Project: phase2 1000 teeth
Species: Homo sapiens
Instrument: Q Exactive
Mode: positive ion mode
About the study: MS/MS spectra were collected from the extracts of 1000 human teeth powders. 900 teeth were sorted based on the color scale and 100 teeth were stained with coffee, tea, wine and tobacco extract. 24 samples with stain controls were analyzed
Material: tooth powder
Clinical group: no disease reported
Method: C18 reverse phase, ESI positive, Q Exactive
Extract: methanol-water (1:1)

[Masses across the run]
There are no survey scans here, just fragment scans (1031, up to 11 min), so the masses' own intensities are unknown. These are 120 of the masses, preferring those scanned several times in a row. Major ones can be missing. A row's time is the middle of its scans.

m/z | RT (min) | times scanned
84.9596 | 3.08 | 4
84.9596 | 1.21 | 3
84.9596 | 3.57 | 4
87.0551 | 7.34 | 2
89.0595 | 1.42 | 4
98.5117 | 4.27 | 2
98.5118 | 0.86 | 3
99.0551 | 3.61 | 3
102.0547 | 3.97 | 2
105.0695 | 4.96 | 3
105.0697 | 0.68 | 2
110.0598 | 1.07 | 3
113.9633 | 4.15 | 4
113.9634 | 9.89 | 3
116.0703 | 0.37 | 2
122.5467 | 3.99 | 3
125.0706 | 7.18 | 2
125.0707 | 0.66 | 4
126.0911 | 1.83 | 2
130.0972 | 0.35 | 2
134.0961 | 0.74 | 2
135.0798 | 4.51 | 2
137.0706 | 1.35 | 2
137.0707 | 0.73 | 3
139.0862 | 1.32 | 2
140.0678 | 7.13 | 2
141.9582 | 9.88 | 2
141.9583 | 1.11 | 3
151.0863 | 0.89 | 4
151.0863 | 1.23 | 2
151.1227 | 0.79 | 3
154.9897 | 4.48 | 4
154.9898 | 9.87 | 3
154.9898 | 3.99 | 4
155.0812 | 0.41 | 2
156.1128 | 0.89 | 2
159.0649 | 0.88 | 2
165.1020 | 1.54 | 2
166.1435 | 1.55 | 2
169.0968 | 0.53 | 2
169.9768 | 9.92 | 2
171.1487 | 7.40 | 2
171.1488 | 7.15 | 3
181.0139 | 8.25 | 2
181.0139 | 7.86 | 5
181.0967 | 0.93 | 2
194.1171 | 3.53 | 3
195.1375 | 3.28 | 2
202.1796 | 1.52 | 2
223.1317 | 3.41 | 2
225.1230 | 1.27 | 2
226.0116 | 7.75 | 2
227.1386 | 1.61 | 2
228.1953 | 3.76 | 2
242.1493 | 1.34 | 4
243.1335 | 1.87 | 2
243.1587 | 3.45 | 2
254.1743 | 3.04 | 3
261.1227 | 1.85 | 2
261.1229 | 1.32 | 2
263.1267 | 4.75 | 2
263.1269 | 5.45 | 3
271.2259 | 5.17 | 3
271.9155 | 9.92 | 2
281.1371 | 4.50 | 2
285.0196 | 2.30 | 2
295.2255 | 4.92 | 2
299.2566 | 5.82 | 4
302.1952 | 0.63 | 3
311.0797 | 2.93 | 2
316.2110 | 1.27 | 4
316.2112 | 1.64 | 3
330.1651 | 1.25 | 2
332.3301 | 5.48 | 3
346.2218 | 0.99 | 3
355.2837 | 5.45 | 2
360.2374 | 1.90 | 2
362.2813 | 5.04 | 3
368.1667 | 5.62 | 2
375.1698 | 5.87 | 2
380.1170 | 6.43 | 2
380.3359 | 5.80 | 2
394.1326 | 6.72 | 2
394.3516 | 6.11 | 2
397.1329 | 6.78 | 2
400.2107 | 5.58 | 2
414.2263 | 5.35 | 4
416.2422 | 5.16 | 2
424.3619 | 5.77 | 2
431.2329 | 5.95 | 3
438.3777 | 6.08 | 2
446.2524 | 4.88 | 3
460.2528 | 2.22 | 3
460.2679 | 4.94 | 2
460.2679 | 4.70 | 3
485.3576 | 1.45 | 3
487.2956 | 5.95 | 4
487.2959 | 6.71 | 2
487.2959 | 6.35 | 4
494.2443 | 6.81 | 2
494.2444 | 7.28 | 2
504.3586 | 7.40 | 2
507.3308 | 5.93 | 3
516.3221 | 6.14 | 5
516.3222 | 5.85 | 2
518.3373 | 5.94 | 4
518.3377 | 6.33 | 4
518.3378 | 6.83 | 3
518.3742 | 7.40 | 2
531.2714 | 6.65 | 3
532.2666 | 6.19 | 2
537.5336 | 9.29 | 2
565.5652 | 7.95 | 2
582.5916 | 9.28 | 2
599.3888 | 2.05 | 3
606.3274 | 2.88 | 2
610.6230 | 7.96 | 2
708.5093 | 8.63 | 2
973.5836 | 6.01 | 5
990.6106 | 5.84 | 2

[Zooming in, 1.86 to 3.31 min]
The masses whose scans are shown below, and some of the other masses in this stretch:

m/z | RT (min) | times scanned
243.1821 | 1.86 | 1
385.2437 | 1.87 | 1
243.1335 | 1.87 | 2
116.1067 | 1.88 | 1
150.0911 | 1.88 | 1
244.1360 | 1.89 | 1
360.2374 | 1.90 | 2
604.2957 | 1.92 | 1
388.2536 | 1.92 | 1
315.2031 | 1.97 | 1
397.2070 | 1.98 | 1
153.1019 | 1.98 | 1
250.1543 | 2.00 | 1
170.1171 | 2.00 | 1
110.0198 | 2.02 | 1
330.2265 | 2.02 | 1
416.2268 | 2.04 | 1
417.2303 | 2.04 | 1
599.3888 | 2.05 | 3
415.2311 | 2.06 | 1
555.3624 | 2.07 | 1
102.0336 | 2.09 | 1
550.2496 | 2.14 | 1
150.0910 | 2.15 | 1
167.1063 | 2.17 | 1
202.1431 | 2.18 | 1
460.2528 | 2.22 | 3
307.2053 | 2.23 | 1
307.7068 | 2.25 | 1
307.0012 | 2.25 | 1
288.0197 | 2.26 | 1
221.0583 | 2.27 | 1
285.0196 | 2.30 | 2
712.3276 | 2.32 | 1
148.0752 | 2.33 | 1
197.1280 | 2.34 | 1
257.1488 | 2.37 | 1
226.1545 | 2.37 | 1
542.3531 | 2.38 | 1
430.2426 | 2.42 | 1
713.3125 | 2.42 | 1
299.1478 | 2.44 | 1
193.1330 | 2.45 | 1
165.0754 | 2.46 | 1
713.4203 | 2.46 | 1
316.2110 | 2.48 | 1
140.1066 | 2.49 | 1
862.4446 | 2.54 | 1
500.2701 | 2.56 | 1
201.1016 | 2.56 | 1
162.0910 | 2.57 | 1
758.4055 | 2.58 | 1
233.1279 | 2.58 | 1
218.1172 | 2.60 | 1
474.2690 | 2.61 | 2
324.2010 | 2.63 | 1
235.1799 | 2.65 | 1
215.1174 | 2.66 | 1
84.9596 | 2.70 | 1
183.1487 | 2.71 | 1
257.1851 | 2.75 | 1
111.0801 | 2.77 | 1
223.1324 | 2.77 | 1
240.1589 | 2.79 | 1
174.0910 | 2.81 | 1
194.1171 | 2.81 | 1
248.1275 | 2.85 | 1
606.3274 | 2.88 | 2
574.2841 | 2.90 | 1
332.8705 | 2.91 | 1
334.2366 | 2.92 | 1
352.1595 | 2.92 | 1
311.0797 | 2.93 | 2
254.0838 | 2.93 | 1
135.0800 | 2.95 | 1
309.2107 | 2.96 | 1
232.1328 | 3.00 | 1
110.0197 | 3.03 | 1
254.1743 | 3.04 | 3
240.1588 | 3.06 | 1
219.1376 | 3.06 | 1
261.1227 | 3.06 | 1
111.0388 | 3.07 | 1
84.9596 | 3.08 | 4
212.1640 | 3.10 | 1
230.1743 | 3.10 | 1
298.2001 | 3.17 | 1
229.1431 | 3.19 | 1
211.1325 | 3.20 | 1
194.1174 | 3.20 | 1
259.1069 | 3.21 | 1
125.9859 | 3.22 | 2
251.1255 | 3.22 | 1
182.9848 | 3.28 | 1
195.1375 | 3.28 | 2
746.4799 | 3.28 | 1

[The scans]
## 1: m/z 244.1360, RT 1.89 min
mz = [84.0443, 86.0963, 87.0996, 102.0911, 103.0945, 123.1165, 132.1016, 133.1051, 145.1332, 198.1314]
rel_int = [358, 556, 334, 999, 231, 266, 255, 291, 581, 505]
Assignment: Neutral losses: CH2O2 to 198.1314. Fragments with one fitting formula: 132.1016 C6H14NO2+, 123.1165 C9H15+, 102.0911 C5H12NO+, 86.0963 C5H12N+, 84.0443 C4H6NO+. Often a marker: 86.0963 (leucine or isoleucine immonium), 84.0443 (glutamate or glutamine fragment); isomers are possible. Formula: undetermined. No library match.

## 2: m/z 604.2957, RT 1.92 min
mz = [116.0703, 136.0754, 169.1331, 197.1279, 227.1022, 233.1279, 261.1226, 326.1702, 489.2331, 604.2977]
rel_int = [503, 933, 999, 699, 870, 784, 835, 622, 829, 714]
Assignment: [M+H]+ of C29H41N5O9; probably beta-casochemotide-1, CC(C)C(NC(=O)C1CCCN1C(=O)C(N)Cc1ccc(O)cc1)C(=O)NC(CCC(=O)O)C(=O)N1CCCC1C(=O)O or a near isomer. Class: Polypeptides.
Peaks: m/z 116.0703 C5H10NO2+; m/z 136.0754 C8H10NO+; m/z 169.1331 C9H17N2O+; m/z 197.1279 C10H17N2O2+; m/z 227.1022 C10H15N2O4+; m/z 233.1279 C13H17N2O2+; m/z 261.1226 C14H17N2O3+; m/z 326.1702 C15H24N3O5+; m/z 489.2331 C24H33N4O7+; m/z 604.2977 C29H42N5O9+ (precursor)

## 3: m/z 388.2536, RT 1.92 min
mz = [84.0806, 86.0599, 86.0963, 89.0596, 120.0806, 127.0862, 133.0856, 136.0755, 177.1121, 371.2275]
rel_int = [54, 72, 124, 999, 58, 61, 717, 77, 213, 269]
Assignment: [M+NH4]+ of C16H34O9, probably Octaethylene glycol, OCCOCCOCCOCCOCCOCCOCCOCCO.
Peaks: m/z 89.0596 C4H9O2+ from *CCOCCO; m/z 133.0856 C6H13O3+ from *CCOCCOCCO; m/z 177.1121 C8H17O4+ from *CCOCCOCCOCCO; m/z 371.2275 C16H35O9+
Chance of each structure for C16H34O9 [M+NH4]+: Octaethylene glycol, OCCOCCOCCOCCOCCOCCOCCOCCO, p=0.88; none of these, p=0.12

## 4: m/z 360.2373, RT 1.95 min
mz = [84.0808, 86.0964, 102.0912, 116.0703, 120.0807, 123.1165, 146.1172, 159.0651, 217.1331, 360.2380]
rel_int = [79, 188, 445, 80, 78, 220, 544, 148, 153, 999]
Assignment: Ion C18H34NO6+, likely [M+H]+ of C18H33NO6; structure open. A better scan would help confirm this.
Peaks: m/z 84.0808 C5H10N+; m/z 86.0964 C5H12N+; m/z 102.0912 C5H12NO+; m/z 116.0703 C5H10NO2+; m/z 120.0807 C8H10N+; m/z 123.1165 C9H15+; m/z 146.1172 C7H16NO2+; m/z 159.0651 C7H11O4+; m/z 360.2380 C18H34NO6+ (precursor)

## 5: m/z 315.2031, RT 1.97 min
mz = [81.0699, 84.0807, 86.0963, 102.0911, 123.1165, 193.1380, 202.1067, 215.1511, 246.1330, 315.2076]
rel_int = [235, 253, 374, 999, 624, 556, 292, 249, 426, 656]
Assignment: Fragments with one fitting formula: 123.1165 C9H15+, 102.0911 C5H12NO+, 86.0963 C5H12N+, 84.0807 C5H10N+, 81.0699 C6H9+. Often a marker: 86.0963 (leucine or isoleucine immonium), 84.0807 (lysine or pipecolate immonium); isomers are possible. Formula: undetermined. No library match.

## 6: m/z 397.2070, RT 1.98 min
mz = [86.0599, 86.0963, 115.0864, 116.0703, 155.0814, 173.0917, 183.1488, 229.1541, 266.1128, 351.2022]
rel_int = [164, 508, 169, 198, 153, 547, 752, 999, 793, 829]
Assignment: Ion C18H29N4O6+, likely [M+H]+ of C18H28N4O6; structure open.
Peaks: m/z 86.0599 C4H8NO+; m/z 86.0963 C5H12N+; m/z 115.0864 C5H11N2O+; m/z 116.0703 C5H10NO2+; m/z 155.0814 C7H11N2O2+; m/z 173.0917 C7H13N2O3+; m/z 183.1488 C10H19N2O+; m/z 229.1541 C11H21N2O3+; m/z 266.1128 C12H16N3O4+; m/z 351.2022 C17H27N4O4+

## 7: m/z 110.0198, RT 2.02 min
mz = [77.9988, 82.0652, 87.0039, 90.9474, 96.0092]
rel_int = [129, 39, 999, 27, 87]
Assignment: Reads as inorganic or metal-containing ion. A better scan would help confirm this.

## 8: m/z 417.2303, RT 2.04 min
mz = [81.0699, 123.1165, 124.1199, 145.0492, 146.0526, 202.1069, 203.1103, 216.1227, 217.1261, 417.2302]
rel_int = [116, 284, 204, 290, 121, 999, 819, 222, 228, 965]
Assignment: Ion C20H34NO8+, likely [M+H]+ of C20H33NO8; structure open. What was isolated is the M+1 isotope of that ion.

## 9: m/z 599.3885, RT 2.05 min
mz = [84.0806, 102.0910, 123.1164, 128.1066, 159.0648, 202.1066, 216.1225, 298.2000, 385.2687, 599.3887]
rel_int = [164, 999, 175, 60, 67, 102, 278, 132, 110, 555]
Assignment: Ranked ion formulas (unconfirmed): C31H55N2O9+ 0.55. If C31H55N2O9+: assigned ions: 385.2687 C20H37N2O5+, 298.2000 C16H28NO4+, 216.1225 C10H18NO4+, 202.1066 C9H16NO4+, 159.0648 C7H11O4+, 128.1066 C7H14NO+, 123.1164 C9H15+, 102.0910 C5H12NO+, 84.0806 C5H10N+. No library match.

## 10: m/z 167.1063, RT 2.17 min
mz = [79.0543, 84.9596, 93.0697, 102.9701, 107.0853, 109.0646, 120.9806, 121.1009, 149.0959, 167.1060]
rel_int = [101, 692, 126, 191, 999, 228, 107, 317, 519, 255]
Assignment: Ion formula C10H15O2+; adduct and structure open. May be an in-source fragment.
Peaks: m/z 79.0543 C6H7+; m/z 93.0697 C7H9+; m/z 107.0853 C8H11+; m/z 109.0646 C7H9O+; m/z 121.1009 C9H13+; m/z 149.0959 C10H13O+; m/z 167.1060 C10H15O2+ (precursor)

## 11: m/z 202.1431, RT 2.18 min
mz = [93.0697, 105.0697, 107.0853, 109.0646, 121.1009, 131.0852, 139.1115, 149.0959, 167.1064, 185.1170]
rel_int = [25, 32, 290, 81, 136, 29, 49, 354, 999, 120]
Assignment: Ion C10H20NO3+, likely [M+NH4]+ of C10H16O3; structure open.
Peaks: m/z 107.0853 C8H11+; m/z 109.0646 C7H9O+; m/z 121.1009 C9H13+; m/z 139.1115 C9H15O+; m/z 149.0959 C10H13O+; m/z 167.1064 C10H15O2+; m/z 185.1170 C10H17O3+
Chance of each structure for C10H16O3 [M+NH4]+: CC(=O)CCCCC1CCC(=O)O1 (in silico), p=0.17; CC(=O)CCC1CC(=O)OC1(C)C, p=0.03; 6,6-dimethyl-5-(2-oxopropyl)oxan-2-one, CC(=O)CC1CCC(=O)OC1(C)C, p=0.03; none of these, p=0.77

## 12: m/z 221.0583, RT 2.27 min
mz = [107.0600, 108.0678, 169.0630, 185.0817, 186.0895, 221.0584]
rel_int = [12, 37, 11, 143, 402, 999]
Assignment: Ion C10H10ClN4+, likely [M+H]+ of C10H9ClN4; structure open.
Peaks: m/z 185.0817 C10H9N4+; m/z 186.0895 C10H10N4+•; m/z 221.0584 C10H10ClN4+ (precursor)
Chance of each structure for C10H9ClN4 [M+H]+: 4-N-(6-chloropyridazin-3-yl)benzene-1,4-diamine, Nc1ccc(Nc2ccc(Cl)nn2)cc1, p=0.23; 4-N-(5-chloropyrimidin-2-yl)benzene-1,4-diamine, Nc1ccc(Nc2ncc(Cl)cn2)cc1, p=0.04; Nc1ccc(Nc2nccc(Cl)n2)cc1 (in silico), p=0.03; none of these, p=0.70

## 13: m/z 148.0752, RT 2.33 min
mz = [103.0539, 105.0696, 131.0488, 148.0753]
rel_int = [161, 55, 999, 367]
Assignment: Ion formula C9H10NO+; adduct and structure open.
Peaks: m/z 103.0539 C8H7+; m/z 105.0696 C8H9+; m/z 131.0488 C9H7O+; m/z 148.0753 C9H10NO+ (precursor)

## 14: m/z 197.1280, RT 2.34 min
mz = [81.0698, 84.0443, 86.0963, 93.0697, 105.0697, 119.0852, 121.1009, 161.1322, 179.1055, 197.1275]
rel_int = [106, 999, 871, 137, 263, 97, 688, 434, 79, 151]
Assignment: Ion formula C10H17N2O2+; adduct and structure open.
Peaks: m/z 81.0698 C6H9+; m/z 84.0443 C4H6NO+; m/z 86.0963 C5H12N+; m/z 93.0697 C7H9+; m/z 105.0697 C8H9+; m/z 119.0852 C9H11+; m/z 121.1009 C9H13+; m/z 197.1275 C10H17N2O2+ (precursor)
Chance of each structure for C10H16N2O2 [M+H]+: Fasoracetam, O=C1CCC(C(=O)N2CCCCC2)N1, p=0.16; none of these, p=0.84

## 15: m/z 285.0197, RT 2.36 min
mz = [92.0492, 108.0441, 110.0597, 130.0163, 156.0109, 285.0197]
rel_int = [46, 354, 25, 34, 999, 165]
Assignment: Level 2: Sulfachloropyridazine | C10H9ClN4O2S | [M+H]+ | Nc1ccc(S(=O)(=O)Nc2ccc(Cl)nn2)cc1.
Peaks: m/z 92.0492 C6H6N+ from *c1ccc(N)cc1; m/z 108.0441 C6H6NO+; m/z 110.0597 C6H8NO+; m/z 130.0163 C4H5ClN3+ from *Nc1ccc(Cl)nn1; m/z 156.0109 C6H6NO2S+ from *S(=O)(=O)c1ccc(N)cc1; m/z 285.0197 C10H10ClN4O2S+ (precursor)

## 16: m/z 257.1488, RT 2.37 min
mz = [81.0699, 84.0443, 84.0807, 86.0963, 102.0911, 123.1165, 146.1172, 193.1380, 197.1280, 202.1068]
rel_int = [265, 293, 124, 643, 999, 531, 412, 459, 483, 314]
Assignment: Ion formula C12H21N2O4+; adduct and structure open.
Peaks: m/z 81.0699 C6H9+; m/z 84.0443 C4H6NO+; m/z 84.0807 C5H10N+; m/z 86.0963 C5H12N+; m/z 102.0911 C5H12NO+; m/z 123.1165 C9H15+; m/z 146.1172 C7H16NO2+; m/z 197.1280 C10H17N2O2+; m/z 202.1068 C9H16NO4+
Chance of each structure for C12H20N2O4 [M+H]+: Pyroglutamylleucine methyl ester, COC(=O)C(CC(C)C)NC(=O)C1CCC(=O)N1, p=0.18; none of these, p=0.82

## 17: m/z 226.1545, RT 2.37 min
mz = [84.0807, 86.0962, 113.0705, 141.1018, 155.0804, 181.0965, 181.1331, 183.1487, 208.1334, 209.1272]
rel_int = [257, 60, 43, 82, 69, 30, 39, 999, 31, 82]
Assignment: Tentative composition C11H20N3O2+.
Peaks: m/z 84.0807 C5H10N+; m/z 86.0962 C5H12N+; m/z 113.0705 C5H9N2O+; m/z 141.1018 C7H13N2O+; m/z 155.0804 C7H11N2O2+; m/z 183.1487 C10H19N2O+; m/z 209.1272 C11H17N2O2+

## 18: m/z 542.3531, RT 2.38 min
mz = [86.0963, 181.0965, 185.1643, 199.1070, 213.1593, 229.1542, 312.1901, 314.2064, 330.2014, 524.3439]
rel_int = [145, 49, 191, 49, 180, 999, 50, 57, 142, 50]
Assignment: Ion C26H48N5O7+, likely [M+H]+ of C26H47N5O7; structure open.
Peaks: m/z 86.0963 C5H12N+; m/z 181.0965 C9H13N2O2+; m/z 185.1643 C10H21N2O+; m/z 199.1070 C9H15N2O3+; m/z 213.1593 C11H21N2O2+; m/z 229.1542 C11H21N2O3+; m/z 312.1901 C15H26N3O4+; m/z 314.2064 C15H28N3O4+; m/z 330.2014 C15H28N3O5+; m/z 524.3439 C26H46N5O6+

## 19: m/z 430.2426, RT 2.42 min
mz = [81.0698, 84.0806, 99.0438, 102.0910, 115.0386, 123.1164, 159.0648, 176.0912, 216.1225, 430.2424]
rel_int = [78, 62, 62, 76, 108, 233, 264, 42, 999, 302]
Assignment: Ion formula C21H36NO8+; adduct and structure open.
Peaks: m/z 81.0698 C6H9+; m/z 84.0806 C5H10N+; m/z 99.0438 C5H7O2+; m/z 102.0910 C5H12NO+; m/z 115.0386 C5H7O3+; m/z 123.1164 C9H15+; m/z 159.0648 C7H11O4+; m/z 176.0912 C7H14NO4+; m/z 216.1225 C10H18NO4+; m/z 430.2424 C21H36NO8+ (precursor)

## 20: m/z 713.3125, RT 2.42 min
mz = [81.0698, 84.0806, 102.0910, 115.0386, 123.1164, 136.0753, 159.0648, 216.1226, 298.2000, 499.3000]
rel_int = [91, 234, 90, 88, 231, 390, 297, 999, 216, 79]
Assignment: Ion C34H45N6O11+, likely [M+H]+ of C34H44N6O11; structure open.
Peaks: m/z 81.0698 C6H9+; m/z 84.0806 C5H10N+; m/z 102.0910 C5H12NO+; m/z 115.0386 C5H7O3+; m/z 123.1164 C9H15+; m/z 136.0753 C8H10NO+; m/z 159.0648 C7H11O4+; m/z 216.1226 C10H18NO4+; m/z 298.2000 C16H28NO4+
Chance of each structure for C34H44N6O11 [M+H]+: CC(C)CC(NC(=O)C1CCC(=O)N1)C(=O)NC(CO)C(=O)NC(Cc1ccc(O)cc1)C(=O)NCC(=O)NC(Cc1ccc(O)cc1)C(=O)O (in silico), p=0.14; CCC(C)C(NC(=O)C1CCC(=O)N1)C(=O)NC(CO)C(=O)NC(Cc1ccc(O)cc1)C(=O)NCC(=O)NC(Cc1ccc(O)cc1)C(=O)O (in silico), p=0.04; none of these, p=0.82

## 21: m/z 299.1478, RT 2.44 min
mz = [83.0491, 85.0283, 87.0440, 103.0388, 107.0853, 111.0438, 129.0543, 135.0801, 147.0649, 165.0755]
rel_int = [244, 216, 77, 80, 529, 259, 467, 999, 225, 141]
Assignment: Ion C15H23O6+, likely [M+H]+ of C15H22O6; structure open.
Peaks: m/z 83.0491 C5H7O+; m/z 85.0283 C4H5O2+; m/z 87.0440 C4H7O2+; m/z 103.0388 C4H7O3+; m/z 107.0853 C8H11+; m/z 111.0438 C6H7O2+; m/z 129.0543 C6H9O3+; m/z 135.0801 C9H11O+; m/z 147.0649 C6H11O4+; m/z 165.0755 C6H13O5+
Chance of each structure for C15H22O6 [M+H]+: Cc1ccc(C2OCC(O)C(C(O)C(O)CO)O2)cc1C, p=0.09; Cc1ccc(C2OC(CO)C(O)C(C(O)CO)O2)cc1C, p=0.08; Cc1ccc(C2OCC(O)C(C(O)C(O)CO)O2)c(C)c1, p=0.06; none of these, p=0.77

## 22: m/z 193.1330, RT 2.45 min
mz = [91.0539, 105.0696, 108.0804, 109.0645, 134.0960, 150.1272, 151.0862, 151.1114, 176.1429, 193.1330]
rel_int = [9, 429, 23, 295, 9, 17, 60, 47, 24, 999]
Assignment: Ion C11H17N2O+, likely [M+H]+ of C11H16N2O; structure open.
Peaks: m/z 105.0696 C8H9+; m/z 108.0804 C7H10N+; m/z 109.0645 C7H9O+; m/z 151.0862 C8H11N2O+; m/z 151.1114 C10H15O+; m/z 193.1330 C11H17N2O+ (precursor)

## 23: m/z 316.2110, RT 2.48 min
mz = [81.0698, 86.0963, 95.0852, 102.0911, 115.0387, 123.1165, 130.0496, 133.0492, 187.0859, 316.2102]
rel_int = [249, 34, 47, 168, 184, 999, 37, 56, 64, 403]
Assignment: Ion C16H30NO5+, likely [M+H]+ of C16H29NO5; structure open.
Peaks: m/z 81.0698 C6H9+; m/z 95.0852 C7H11+; m/z 102.0911 C5H12NO+; m/z 115.0387 C5H7O3+; m/z 123.1165 C9H15+; m/z 133.0492 C5H9O4+; m/z 316.2102 C16H30NO5+ (precursor)
Chance of each structure for C16H29NO5 [M+H]+: COC(=O)CCC(=O)OC1CC(C)(C)N(CCO)C(C)(C)C1 (in silico), p=0.16; COC(=O)CCC(=O)OCCN1C(C)(C)CC(O)CC1(C)C, p=0.06; none of these, p=0.78

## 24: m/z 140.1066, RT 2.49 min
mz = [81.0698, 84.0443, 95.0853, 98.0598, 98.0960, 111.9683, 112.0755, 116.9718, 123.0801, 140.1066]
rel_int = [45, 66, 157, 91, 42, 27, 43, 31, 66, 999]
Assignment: Ion formula C8H14NO+; adduct and structure open.
Peaks: m/z 81.0698 C6H9+; m/z 84.0443 C4H6NO+; m/z 95.0853 C7H11+; m/z 98.0598 C5H8NO+; m/z 98.0960 C6H12N+; m/z 112.0755 C6H10NO+; m/z 123.0801 C8H11O+; m/z 140.1066 C8H14NO+ (precursor)

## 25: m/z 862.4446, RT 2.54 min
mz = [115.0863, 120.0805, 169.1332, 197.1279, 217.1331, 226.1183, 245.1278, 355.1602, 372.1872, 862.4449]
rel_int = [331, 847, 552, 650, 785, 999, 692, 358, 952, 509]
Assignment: Ion C43H60N9O10+, likely [M+H]+ of C43H59N9O10; structure open.
Peaks: m/z 115.0863 C5H11N2O+; m/z 120.0805 C8H10N+; m/z 169.1332 C9H17N2O+; m/z 197.1279 C10H17N2O2+; m/z 217.1331 C13H17N2O+; m/z 226.1183 C10H16N3O3+; m/z 245.1278 C14H17N2O2+; m/z 862.4449 C43H60N9O10+ (precursor)
Chance of each structure for C43H59N9O10 [M+H]+: CC(C)C(N)C(=O)N1CCCC1C(=O)NC(Cc1ccccc1)C(=O)NC(Cc1ccccc1)C(=O)N1CCCC1C(=O)NC(CCC(N)=O)C(=O)NC(CCC(N)=O)C(=O)O (in silico), p=0.21; none of these, p=0.79

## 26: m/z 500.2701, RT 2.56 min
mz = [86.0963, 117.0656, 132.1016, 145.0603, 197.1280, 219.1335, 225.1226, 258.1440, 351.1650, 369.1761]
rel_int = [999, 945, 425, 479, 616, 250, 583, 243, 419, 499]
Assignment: Ion C22H38N5O8+, likely [M+H]+ of C22H37N5O8; structure open.
Peaks: m/z 86.0963 C5H12N+; m/z 117.0656 C4H9N2O2+; m/z 132.1016 C6H14NO2+; m/z 145.0603 C5H9N2O3+; m/z 197.1280 C10H17N2O2+; m/z 219.1335 C9H19N2O4+; m/z 225.1226 C11H17N2O3+; m/z 258.1440 C11H20N3O4+; m/z 351.1650 C16H23N4O5+; m/z 369.1761 C16H25N4O6+

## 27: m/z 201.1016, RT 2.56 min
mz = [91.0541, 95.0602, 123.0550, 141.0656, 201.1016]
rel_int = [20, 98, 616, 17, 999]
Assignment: Ion C12H13N2O+, likely [M+H]+ of C12H12N2O; structure open.
Peaks: m/z 95.0602 C5H7N2+; m/z 123.0550 C6H7N2O+; m/z 201.1016 C12H13N2O+ (precursor)
Chance of each structure for C12H12N2O [M+H]+: 3-benzyl-5-methyl-1H-pyrazin-2-one, Cc1c[nH]c(=O)c(Cc2ccccc2)n1, p=0.19; Cc1cnc(Cc2ccccc2)c(=O)[nH]1 (in silico), p=0.04; none of these, p=0.77

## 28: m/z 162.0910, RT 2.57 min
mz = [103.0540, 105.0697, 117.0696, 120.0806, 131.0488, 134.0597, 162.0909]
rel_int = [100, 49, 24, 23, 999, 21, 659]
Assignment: Ion formula C10H12NO+; adduct and structure open.
Peaks: m/z 103.0540 C8H7+; m/z 105.0697 C8H9+; m/z 131.0488 C9H7O+; m/z 162.0909 C10H12NO+ (precursor)

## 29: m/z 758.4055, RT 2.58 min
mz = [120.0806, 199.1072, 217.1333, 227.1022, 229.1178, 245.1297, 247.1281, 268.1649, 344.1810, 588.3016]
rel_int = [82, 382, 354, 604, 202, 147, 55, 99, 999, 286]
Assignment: Ion C37H56N7O10+, likely [M+H]+ of C37H55N7O10; structure open.
Peaks: m/z 120.0806 C8H10N+; m/z 199.1072 C9H15N2O3+; m/z 217.1333 C13H17N2O+; m/z 227.1022 C10H15N2O4+; m/z 229.1178 C10H17N2O4+; m/z 247.1281 C10H19N2O5+; m/z 268.1649 C13H22N3O3+; m/z 588.3016 C29H42N5O8+
Chance of each structure for C37H55N7O10 [M+H]+: CC(NC(=O)C(N)C(C)C)C(=O)N1CCCC1C(=O)NC(Cc1ccccc1)C(=O)N1CCCC1C(=O)NC(CCC(=O)O)C(=O)NC(C(=O)O)C(C)C (in silico), p=0.15; none of these, p=0.85

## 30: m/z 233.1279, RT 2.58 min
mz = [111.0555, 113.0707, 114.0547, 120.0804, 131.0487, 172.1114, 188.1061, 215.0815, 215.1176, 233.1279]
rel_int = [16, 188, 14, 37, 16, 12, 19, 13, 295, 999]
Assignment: Ion C13H17N2O2+, likely [M+H]+ of C13H16N2O2; structure open.
Peaks: m/z 111.0555 C5H7N2O+; m/z 113.0707 C5H9N2O+; m/z 114.0547 C5H8NO2+; m/z 120.0804 C8H10N+; m/z 131.0487 C9H7O+; m/z 172.1114 C12H14N+; m/z 188.1061 C12H14NO+; m/z 215.1176 C13H15N2O+; m/z 233.1279 C13H17N2O2+ (precursor)

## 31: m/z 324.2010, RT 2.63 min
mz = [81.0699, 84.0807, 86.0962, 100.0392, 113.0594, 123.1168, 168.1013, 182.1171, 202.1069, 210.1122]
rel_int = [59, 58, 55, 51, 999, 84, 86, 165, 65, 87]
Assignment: Tentative composition C14H30NO7+. This ion alone may not settle the call.
Peaks: m/z 81.0699 C6H9+; m/z 113.0594 C6H9O2+; m/z 123.1168 C9H15+; m/z 168.1013 C9H14NO2+; m/z 210.1122 C11H16NO3+

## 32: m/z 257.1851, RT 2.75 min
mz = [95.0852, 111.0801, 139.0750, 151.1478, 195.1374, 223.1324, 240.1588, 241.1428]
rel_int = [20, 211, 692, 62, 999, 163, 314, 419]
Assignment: Ion C13H25N2O3+, likely [M+NH4]+ of C13H21NO3; structure open.
Peaks: m/z 111.0801 C7H11O+; m/z 139.0750 C8H11O2+; m/z 151.1478 C11H19+; m/z 195.1374 C12H19O2+; m/z 240.1588 C13H22NO3+

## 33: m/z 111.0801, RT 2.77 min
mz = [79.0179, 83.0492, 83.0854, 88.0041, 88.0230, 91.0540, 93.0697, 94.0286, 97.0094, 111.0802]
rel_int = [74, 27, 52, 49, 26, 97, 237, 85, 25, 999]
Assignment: Ion C7H11O+, likely [M+H]+ of C7H10O; structure open.

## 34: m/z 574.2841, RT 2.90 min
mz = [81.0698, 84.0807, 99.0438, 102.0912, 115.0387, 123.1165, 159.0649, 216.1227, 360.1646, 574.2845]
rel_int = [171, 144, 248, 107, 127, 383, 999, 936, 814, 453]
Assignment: Tentative composition C27H44NO12+.
Peaks: m/z 81.0698 C6H9+; m/z 84.0807 C5H10N+; m/z 99.0438 C5H7O2+; m/z 102.0912 C5H12NO+; m/z 115.0387 C5H7O3+; m/z 123.1165 C9H15+; m/z 159.0649 C7H11O4+; m/z 216.1227 C10H18NO4+; m/z 360.1646 C16H26NO8+; m/z 574.2845 C27H44NO12+ (precursor)

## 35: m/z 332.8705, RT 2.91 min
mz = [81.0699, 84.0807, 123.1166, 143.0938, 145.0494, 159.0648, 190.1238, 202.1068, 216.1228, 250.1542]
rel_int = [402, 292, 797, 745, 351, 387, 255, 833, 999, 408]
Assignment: Fragments with one fitting formula: 123.1166 C9H15+, 84.0807 C5H10N+, 81.0699 C6H9+. Often a marker: 84.0807 (lysine or pipecolate immonium); isomers are possible. Formula: undetermined. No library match.

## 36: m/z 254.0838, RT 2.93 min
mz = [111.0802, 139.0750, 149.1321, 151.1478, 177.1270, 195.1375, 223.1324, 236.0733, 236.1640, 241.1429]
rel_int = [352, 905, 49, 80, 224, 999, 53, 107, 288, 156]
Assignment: Tentative composition C12H16NO3S+. This ion alone may not settle the call.

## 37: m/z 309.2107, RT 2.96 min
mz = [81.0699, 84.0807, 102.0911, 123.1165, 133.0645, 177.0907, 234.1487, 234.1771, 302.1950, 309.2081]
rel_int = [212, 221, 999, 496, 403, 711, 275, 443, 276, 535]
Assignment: Fragments with one fitting formula: 123.1165 C9H15+, 102.0911 C5H12NO+, 84.0807 C5H10N+, 81.0699 C6H9+. Often a marker: 84.0807 (lysine or pipecolate immonium); isomers are possible. Formula: undetermined. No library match.

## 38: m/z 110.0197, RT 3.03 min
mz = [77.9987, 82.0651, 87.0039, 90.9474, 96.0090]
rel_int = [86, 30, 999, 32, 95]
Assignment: Reads as inorganic or metal-containing ion. A better scan would help confirm this.

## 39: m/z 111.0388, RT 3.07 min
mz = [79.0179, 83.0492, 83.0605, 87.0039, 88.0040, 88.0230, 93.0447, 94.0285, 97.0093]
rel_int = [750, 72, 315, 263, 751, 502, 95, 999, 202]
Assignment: Formula: undetermined. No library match.

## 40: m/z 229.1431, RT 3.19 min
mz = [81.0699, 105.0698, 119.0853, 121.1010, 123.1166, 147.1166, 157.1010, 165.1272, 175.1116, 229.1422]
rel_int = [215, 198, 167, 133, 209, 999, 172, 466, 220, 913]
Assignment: C12H20O4, [M+H]+: FA 12:2;O2 or an isomer (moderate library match). Only the carbons, unsaturation and extra oxygens of the chain are known.
Peaks: m/z 81.0699 C6H9+; m/z 105.0698 C8H9+; m/z 119.0853 C9H11+; m/z 121.1010 C9H13+; m/z 123.1166 C9H15+; m/z 147.1166 C11H15+; m/z 157.1010 C12H13+; m/z 165.1272 C11H17O+; m/z 175.1116 C12H15O+; m/z 229.1422 C12H21O4+ (precursor)

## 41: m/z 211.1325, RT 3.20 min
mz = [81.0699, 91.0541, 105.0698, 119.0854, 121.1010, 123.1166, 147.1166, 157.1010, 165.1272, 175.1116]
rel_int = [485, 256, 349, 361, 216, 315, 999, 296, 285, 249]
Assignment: Elutes with scan 40, and the two masses fit one molecule, C12H20O4, as [M+H]+ there and [M+H-H2O]+ here. Tentatively the lipid FA 12:2;O2 (C12H20O4, [M+H-H2O]+).
Peaks: m/z 81.0699 C6H9+; m/z 91.0541 C7H7+; m/z 105.0698 C8H9+; m/z 119.0854 C9H11+; m/z 121.1010 C9H13+; m/z 123.1166 C9H15+; m/z 147.1166 C11H15+; m/z 157.1010 C12H13+; m/z 165.1272 C11H17O+; m/z 175.1116 C12H15O+

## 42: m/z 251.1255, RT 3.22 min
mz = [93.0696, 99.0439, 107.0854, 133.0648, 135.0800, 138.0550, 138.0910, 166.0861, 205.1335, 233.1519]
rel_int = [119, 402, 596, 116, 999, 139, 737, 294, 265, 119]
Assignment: Appears at about the same time as scan 40, and together they fit one molecule, C12H20O4, as [M+H]+ there and [M+Na]+ here. Without that clue: Fragments with one fitting formula: 135.0800 C9H11O+, 107.0854 C8H11+, 99.0439 C5H7O2+, 93.0696 C7H9+. Formula: undetermined. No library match.

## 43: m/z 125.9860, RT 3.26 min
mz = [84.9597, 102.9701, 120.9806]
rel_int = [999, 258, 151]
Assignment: Reads as calcium adduct ion (CaC3H4NO2+).

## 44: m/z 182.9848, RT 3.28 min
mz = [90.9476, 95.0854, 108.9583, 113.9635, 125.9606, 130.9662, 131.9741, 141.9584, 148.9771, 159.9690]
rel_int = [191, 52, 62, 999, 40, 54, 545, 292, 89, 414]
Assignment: Reads as inorganic or metal-containing ion.

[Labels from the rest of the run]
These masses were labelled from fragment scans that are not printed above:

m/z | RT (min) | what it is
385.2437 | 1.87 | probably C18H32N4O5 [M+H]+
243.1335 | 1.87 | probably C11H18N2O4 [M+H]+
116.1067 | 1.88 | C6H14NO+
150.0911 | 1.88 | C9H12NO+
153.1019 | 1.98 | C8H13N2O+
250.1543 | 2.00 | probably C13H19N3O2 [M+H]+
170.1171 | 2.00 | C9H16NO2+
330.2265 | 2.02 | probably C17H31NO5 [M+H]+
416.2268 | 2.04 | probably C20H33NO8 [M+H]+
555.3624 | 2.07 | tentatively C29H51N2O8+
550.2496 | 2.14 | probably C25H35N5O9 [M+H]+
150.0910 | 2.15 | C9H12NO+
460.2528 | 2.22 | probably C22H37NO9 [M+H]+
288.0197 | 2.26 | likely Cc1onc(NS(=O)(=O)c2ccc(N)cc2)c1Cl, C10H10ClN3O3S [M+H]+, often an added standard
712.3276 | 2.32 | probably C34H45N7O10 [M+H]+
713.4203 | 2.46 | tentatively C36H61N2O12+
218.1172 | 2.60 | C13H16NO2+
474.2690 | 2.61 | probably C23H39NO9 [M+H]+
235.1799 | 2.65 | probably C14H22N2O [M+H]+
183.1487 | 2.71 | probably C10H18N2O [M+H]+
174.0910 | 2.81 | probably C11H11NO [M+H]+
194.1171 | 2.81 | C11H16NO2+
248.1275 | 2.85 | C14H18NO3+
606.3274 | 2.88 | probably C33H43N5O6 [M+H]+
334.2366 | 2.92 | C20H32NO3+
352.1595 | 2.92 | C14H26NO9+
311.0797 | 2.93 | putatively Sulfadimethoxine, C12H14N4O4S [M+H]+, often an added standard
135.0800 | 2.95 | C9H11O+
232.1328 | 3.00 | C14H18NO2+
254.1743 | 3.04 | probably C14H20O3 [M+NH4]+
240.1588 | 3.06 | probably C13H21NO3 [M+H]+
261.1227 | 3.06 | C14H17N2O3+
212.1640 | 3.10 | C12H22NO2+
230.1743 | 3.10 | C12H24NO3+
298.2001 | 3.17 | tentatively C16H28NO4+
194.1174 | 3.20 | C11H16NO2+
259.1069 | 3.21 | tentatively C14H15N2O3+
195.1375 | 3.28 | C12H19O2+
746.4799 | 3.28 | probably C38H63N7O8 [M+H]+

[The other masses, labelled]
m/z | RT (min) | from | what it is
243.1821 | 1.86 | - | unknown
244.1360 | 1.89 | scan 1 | unknown
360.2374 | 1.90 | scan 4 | probably C18H33NO6 [M+H]+
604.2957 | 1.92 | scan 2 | likely beta-casochemotide-1 or an isomer, C29H41N5O9 [M+H]+
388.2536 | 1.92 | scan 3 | likely Octaethylene glycol, C16H34O9 [M+NH4]+, usually a lab contaminant
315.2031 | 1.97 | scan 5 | unknown
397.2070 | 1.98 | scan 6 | probably C18H28N4O6 [M+H]+
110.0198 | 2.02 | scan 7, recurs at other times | probably an inorganic or metal-containing ion (perhaps background, or a peak's tail)
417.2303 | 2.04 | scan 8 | perhaps an isotope peak of C20H34NO8+
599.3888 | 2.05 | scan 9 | unknown
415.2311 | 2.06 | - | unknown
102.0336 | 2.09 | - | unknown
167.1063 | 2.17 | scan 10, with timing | probably [M+H-H2O]+ of the molecule that gives 202.1431 (C10H16O3)
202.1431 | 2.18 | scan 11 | probably C10H16O3 [M+NH4]+
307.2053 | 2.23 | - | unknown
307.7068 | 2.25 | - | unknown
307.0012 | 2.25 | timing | probably [M+Na]+ of the molecule that gives 285.0196 (putatively Sulfachloropyridazine), often an added standard
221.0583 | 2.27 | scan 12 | probably C10H9ClN4 [M+H]+
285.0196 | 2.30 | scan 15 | putatively Sulfachloropyridazine, C10H9ClN4O2S [M+H]+, often an added standard
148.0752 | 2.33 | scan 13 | C9H10NO+
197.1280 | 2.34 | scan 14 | C10H17N2O2+
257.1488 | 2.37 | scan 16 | C12H21N2O4+
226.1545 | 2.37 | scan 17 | tentatively C11H20N3O2+
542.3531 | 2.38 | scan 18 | probably C26H47N5O7 [M+H]+
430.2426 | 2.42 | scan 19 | C21H36NO8+
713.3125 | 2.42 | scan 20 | probably C34H44N6O11 [M+H]+
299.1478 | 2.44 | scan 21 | probably C15H22O6 [M+H]+
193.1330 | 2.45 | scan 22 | probably C11H16N2O [M+H]+
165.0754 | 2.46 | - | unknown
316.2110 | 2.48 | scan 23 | probably C16H29NO5 [M+H]+
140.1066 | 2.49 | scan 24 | C8H14NO+
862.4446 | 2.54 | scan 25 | probably C43H59N9O10 [M+H]+
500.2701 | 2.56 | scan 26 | probably C22H37N5O8 [M+H]+
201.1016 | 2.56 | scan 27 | probably C12H12N2O [M+H]+
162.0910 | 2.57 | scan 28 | C10H12NO+
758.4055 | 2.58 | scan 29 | probably C37H55N7O10 [M+H]+
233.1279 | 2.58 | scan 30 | probably C13H16N2O2 [M+H]+
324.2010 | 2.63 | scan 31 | tentatively C14H30NO7+
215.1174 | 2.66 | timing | probably [M+H-H2O]+ of the molecule that gives 233.1279 (C13H16N2O2)
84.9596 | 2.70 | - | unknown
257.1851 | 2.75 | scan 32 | probably C13H21NO3 [M+NH4]+
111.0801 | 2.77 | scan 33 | probably C7H10O [M+H]+
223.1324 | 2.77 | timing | probably [M+H-NH3]+ of the molecule that gives 257.1851 (C13H21NO3)
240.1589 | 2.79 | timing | probably [M+H]+ of the molecule that gives 257.1851 (C13H21NO3)
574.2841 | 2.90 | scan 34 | tentatively C27H44NO12+
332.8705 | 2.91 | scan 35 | unknown
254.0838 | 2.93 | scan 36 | tentatively C12H16NO3S+
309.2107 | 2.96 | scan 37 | unknown
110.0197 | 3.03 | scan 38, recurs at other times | probably an inorganic or metal-containing ion (perhaps background, or a peak's tail)
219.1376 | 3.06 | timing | probably [M+H-H2O]+ of the molecule that gives 254.1743 (C14H20O3)
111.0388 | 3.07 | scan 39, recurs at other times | unknown (perhaps background, or a peak's tail)
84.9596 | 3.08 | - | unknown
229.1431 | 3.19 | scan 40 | tentatively FA 12:2;O2 or an isomer, C12H20O4 [M+H]+
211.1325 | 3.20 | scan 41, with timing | probably [M+H-H2O]+ of the molecule that gives 229.1431 (tentatively FA 12:2;O2 or an isomer)
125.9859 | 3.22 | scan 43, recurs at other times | probably a calcium adduct ion (perhaps background, or a peak's tail)
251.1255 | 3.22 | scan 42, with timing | probably [M+Na]+ of the molecule that gives 229.1431 (tentatively FA 12:2;O2 or an isomer)
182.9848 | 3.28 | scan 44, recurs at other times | probably an inorganic or metal-containing ion (perhaps background, or a peak's tail)

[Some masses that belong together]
- At 2.18 min, 2 masses probably come from one molecule, C10H16O3: 202.1431 [M+NH4]+ and 167.1063 [M+H-H2O]+.
- At 2.30 min, 2 masses probably come from one molecule, putatively Sulfachloropyridazine (C10H9ClN4O2S), often an added standard: 285.0196 [M+H]+ and 307.0012 [M+Na]+.
- At 2.58 min, 2 masses probably come from one molecule, C13H16N2O2: 233.1279 [M+H]+ and 215.1174 [M+H-H2O]+.
- At 2.75 min, 3 masses probably come from one molecule, C13H21NO3: 257.1851 [M+NH4]+, 240.1589 [M+H]+ and 223.1324 [M+H-NH3]+.
- At 3.04 min, 2 masses probably come from one molecule, C14H20O3: 254.1743 [M+NH4]+ and 219.1376 [M+H-H2O]+.
- At 3.19 min, 3 masses probably come from one molecule, tentatively FA 12:2;O2 or an isomer (C12H20O4): 229.1431 [M+H]+, 251.1255 [M+Na]+ and 211.1325 [M+H-H2O]+.